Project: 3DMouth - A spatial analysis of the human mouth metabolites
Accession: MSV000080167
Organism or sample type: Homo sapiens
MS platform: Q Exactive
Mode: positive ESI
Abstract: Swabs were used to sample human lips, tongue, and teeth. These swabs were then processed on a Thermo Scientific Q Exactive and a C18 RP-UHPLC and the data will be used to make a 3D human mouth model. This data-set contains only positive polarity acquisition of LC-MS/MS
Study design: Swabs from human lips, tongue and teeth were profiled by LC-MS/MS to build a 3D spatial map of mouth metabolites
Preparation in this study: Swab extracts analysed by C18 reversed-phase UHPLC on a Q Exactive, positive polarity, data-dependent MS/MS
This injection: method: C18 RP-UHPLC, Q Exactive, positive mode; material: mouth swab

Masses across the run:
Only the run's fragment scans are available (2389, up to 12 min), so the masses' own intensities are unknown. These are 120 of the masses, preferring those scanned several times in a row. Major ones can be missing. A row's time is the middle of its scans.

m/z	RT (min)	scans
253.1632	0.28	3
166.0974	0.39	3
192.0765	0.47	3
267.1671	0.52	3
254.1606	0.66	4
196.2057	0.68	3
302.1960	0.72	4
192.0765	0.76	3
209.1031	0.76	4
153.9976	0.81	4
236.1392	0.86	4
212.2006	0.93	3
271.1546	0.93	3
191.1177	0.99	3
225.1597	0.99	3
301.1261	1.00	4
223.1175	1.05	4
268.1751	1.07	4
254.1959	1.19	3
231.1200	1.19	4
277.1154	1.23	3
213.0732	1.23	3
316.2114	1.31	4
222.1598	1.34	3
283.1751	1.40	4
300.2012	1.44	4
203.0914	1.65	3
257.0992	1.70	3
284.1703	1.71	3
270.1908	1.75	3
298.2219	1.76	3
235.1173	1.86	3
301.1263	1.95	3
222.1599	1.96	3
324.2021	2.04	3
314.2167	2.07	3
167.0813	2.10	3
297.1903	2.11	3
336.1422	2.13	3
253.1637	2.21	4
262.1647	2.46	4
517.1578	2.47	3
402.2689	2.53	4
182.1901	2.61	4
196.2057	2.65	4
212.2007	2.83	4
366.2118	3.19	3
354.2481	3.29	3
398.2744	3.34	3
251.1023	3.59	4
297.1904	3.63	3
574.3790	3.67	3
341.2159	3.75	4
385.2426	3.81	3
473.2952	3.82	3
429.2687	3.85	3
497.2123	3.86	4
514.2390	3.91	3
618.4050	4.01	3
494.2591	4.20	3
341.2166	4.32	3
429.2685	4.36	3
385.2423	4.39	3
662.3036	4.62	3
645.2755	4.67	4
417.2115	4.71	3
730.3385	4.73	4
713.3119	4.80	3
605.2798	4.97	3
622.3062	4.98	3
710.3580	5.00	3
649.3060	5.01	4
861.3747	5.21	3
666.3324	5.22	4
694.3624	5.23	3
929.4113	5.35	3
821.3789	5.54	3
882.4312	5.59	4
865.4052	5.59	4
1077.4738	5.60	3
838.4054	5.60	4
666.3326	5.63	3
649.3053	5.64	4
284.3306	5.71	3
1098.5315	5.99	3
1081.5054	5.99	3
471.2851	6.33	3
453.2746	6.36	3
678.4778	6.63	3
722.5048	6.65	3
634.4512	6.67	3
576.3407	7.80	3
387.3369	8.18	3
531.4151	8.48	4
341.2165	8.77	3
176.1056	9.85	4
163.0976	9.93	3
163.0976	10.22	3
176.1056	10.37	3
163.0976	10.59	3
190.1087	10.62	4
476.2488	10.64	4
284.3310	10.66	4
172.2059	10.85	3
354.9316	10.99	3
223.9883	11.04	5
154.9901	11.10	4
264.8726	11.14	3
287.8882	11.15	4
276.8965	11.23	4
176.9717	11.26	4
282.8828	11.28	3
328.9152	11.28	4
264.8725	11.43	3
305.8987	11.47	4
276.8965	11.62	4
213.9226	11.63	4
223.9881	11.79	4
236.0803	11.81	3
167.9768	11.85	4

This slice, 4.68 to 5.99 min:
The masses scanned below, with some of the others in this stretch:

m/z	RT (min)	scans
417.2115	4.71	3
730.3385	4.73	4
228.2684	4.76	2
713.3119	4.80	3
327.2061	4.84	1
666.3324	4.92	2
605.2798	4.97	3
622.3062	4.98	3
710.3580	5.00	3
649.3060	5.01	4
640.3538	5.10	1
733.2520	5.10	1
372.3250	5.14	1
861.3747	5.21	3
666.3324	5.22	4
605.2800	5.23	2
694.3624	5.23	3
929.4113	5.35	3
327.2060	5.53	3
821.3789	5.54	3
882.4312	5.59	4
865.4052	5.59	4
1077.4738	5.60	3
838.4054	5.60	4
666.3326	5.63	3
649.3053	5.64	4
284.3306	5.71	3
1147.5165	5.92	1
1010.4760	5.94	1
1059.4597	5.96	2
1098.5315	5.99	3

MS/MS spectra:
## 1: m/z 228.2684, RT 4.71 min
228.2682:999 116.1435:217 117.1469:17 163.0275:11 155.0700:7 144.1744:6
Ion formula C15H34N+; adduct and structure open. Confidence 1.00.
Annotated peaks: 228.2682: C15H34N+ (precursor); 116.1435: C7H18N+ loss of C8H16

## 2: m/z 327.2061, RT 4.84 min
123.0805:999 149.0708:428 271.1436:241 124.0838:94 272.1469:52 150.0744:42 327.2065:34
Likely formula C20H26N2O2 ([M+H]+, ion C20H27N2O2+). Confidence 0.97.
Annotated peaks: 327.2065: C20H27N2O2+ (precursor); 271.1436: C16H19N2O2+ loss of C4H8; 149.0708: C8H9N2O+ loss of C12H18O; 123.0805: C8H11O+

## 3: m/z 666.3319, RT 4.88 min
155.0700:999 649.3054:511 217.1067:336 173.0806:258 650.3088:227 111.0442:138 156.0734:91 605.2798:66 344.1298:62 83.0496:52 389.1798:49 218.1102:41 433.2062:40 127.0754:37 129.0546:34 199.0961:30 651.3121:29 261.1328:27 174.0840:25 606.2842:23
Likely formula C30H48O15 ([M+NH4]+, ion C30H52NO15+). Confidence 0.96.
Structure candidates for C30H48O15 [M+NH4]+, most likely first: O=C1CCCCC(=O)OCCOCCOC(=O)CCCCC(=O)OCCOCCOC(=O)CCCCC(=O)OCCOCCO1 (in silico) 0.21; not listed 0.79
Annotated peaks: 649.3054: C30H49O15+ loss of NH3; 605.2798: C28H45O14+ loss of C2H7NO; 433.2062: C20H33O10+; 389.1798: C18H29O9+; 344.1298: C22H18NO3+; 217.1067: C10H17O5+; 173.0806: C8H13O4+; 111.0442: C6H7O2+; 83.0496: C5H7O+

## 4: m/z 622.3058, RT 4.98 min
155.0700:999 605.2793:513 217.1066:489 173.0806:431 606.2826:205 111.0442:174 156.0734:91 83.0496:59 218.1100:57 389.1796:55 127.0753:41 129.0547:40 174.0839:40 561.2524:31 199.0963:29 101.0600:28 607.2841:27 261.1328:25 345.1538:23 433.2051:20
Likely formula C28H44O14 ([M+NH4]+, ion C28H48NO14+). Confidence 0.98.
Annotated peaks: 605.2793: C28H45O14+ loss of NH3; 389.1796: C18H29O9+; 217.1066: C10H17O5+; 173.0806: C8H13O4+; 129.0547: C6H9O3+; 127.0753: C7H11O2+; 111.0442: C6H7O2+; 83.0496: C5H7O+

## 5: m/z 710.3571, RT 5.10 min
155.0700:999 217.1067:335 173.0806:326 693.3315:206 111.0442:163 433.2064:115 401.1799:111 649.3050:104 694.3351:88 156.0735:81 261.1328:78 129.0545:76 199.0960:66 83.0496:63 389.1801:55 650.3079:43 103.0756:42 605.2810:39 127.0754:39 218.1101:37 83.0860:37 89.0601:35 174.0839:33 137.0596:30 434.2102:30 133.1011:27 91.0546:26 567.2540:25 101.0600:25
Likely formula C32H52O16 ([M+NH4]+, ion C32H56NO16+). Confidence 0.95.
Annotated peaks: 693.3315: C32H53O16+ loss of NH3; 649.3050: C30H49O15+ loss of C2H7NO; 433.2064: C20H33O10+; 401.1799: C19H29O9+; 389.1801: C18H29O9+; 261.1328: C12H21O6+; 217.1067: C10H17O5+; 199.0960: C10H15O4+; 173.0806: C8H13O4+; 129.0545: C6H9O3+; 111.0442: C6H7O2+; 103.0756: C5H11O2+; 83.0496: C5H7O+

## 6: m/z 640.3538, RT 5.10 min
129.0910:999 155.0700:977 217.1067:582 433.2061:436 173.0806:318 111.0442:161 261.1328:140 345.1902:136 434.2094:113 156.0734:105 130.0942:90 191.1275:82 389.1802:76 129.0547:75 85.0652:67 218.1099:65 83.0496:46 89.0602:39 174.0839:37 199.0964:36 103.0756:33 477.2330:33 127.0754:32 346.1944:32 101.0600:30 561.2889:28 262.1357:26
Likely formula C29H50O14 ([M+NH4]+, ion C29H54NO14+). Confidence 0.90.
Annotated peaks: 433.2061: C20H33O10+; 389.1802: C18H29O9+; 345.1902: C17H29O7+; 261.1328: C12H21O6+; 217.1067: C10H17O5+; 191.1275: C9H19O4+; 173.0806: C8H13O4+; 129.0910: C7H13O2+; 129.0547: C6H9O3+; 111.0442: C6H7O2+; 85.0652: C5H9O+; 83.0496: C5H7O+

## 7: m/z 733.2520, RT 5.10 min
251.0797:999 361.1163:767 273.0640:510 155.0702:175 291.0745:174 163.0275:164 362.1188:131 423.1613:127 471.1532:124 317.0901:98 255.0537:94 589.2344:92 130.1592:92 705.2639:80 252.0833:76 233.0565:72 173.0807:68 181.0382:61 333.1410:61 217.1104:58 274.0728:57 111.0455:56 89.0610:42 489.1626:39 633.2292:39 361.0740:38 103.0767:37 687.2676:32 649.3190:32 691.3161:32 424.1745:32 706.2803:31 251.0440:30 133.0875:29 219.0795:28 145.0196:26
Formula only (level 4): C26H45N4O18P, [M+H]+.
Annotated peaks: 705.2639: C25H46N4O17P+ loss of CO; 274.0728: C14H12NO5+; 255.0537: C10H12N2O4P+; 251.0797: C8H16N2O5P+; 181.0382: C4H10N2O4P+; 163.0275: C4H8N2O3P+; 130.1592: C8H20N+

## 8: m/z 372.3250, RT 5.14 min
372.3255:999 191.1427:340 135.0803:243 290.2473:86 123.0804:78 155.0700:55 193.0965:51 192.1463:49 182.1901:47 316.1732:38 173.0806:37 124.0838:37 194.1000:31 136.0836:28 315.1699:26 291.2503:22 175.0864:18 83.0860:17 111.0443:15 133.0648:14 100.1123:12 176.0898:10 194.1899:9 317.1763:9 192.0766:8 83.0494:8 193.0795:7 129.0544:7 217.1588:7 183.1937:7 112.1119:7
Likely formula C25H41NO ([M+H]+, ion C25H42NO+). Confidence 0.90.
Annotated peaks: 372.3255: C25H42NO+ (precursor); 290.2473: C19H32NO+ loss of C6H10; 191.1427: C13H19O+ loss of C12H23N; 182.1901: C12H24N+ loss of C13H18O; 135.0803: C9H11O+; 133.0648: C9H9O+; 123.0804: C8H11O+; 83.0860: C6H11+

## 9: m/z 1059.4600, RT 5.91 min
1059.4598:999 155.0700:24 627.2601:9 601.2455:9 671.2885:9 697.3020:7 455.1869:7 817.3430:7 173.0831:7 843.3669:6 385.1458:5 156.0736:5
Best ion formula, uncertain: C48H76NaO24+. This ion alone may not settle the call. Confidence 0.77.
Annotated peaks: 1059.4598: C48H76NaO24+ (precursor); 697.3020: C32H50NaO15+; 671.2885: C30H48NaO15+; 627.2601: C28H44NaO14+; 601.2455: C26H42NaO14+

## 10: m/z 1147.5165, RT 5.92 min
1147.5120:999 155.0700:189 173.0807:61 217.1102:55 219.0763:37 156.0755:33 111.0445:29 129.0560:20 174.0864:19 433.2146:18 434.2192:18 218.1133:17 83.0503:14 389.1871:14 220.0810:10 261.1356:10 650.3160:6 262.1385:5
Small ions: 111.0445 C6H7O2+, 83.0503 C5H7O+.

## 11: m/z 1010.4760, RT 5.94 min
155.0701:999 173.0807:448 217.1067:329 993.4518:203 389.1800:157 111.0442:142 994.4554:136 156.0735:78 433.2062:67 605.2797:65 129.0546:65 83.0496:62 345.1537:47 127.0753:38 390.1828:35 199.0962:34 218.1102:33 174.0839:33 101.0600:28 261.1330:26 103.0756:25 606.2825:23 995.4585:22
Best ion formula, uncertain: C46H76NO23+. Confidence 0.58.
Annotated peaks: 994.4554: C45H72NO23+ loss of CH4; 993.4518: C46H73O23+ loss of NH3; 605.2797: C28H45O14+; 433.2062: C20H33O10+; 389.1800: C18H29O9+; 345.1537: C16H25O8+; 217.1067: C10H17O5+; 173.0807: C8H13O4+; 129.0546: C6H9O3+; 111.0442: C6H7O2+; 83.0496: C5H7O+

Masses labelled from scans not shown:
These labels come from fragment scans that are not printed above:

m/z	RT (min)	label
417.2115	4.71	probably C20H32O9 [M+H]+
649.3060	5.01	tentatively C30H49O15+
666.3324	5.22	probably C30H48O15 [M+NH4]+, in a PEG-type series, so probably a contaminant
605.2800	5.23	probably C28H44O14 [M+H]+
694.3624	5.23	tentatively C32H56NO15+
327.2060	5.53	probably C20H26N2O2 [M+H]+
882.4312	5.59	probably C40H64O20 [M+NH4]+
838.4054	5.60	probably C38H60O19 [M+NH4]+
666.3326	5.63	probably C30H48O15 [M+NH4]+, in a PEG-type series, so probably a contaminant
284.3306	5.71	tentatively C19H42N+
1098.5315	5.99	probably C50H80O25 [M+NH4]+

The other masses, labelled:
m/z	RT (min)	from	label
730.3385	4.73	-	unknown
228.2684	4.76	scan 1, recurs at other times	C15H34N+ (perhaps background, or a peak's tail)
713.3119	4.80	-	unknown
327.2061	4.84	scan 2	probably C20H26N2O2 [M+H]+
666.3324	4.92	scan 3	probably C30H48O15 [M+NH4]+, in a PEG-type series, so probably a contaminant
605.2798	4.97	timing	probably [M+H]+ of the molecule that gives 622.3062 (C28H44O14), in a PEG-type series, so probably a contaminant
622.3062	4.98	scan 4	probably C28H44O14 [M+NH4]+, in a PEG-type series, so probably a contaminant
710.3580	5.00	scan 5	probably C32H52O16 [M+NH4]+, in a PEG-type series, so probably a contaminant
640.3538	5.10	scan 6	probably C29H50O14 [M+NH4]+
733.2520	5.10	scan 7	probably C26H45N4O18P [M+H]+
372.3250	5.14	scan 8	probably C25H41NO [M+H]+
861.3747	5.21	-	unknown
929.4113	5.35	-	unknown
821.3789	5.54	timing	probably [M+H]+ of the molecule that gives 838.4054 (C38H60O19)
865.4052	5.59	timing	probably [M+H]+ of the molecule that gives 882.4312 (C40H64O20)
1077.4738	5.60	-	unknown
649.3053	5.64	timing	probably [M+H]+ of the molecule that gives 666.3326 (C30H48O15), in a PEG-type series, so probably a contaminant
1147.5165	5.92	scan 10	unknown
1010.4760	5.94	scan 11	tentatively C46H76NO23+
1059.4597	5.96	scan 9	tentatively C48H76NaO24+

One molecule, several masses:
- At 4.98 min, 2 masses probably come from one molecule, C28H44O14, in a PEG-type series, so probably a contaminant: 622.3062 [M+NH4]+ and 605.2798 [M+H]+.
- At 5.59 min, 2 masses probably come from one molecule, C40H64O20: 882.4312 [M+NH4]+ and 865.4052 [M+H]+.
- At 5.60 min, 2 masses probably come from one molecule, C38H60O19: 838.4054 [M+NH4]+ and 821.3789 [M+H]+.
- At 5.63 min, 2 masses probably come from one molecule, C30H48O15, in a PEG-type series, so probably a contaminant: 666.3326 [M+NH4]+ and 649.3053 [M+H]+.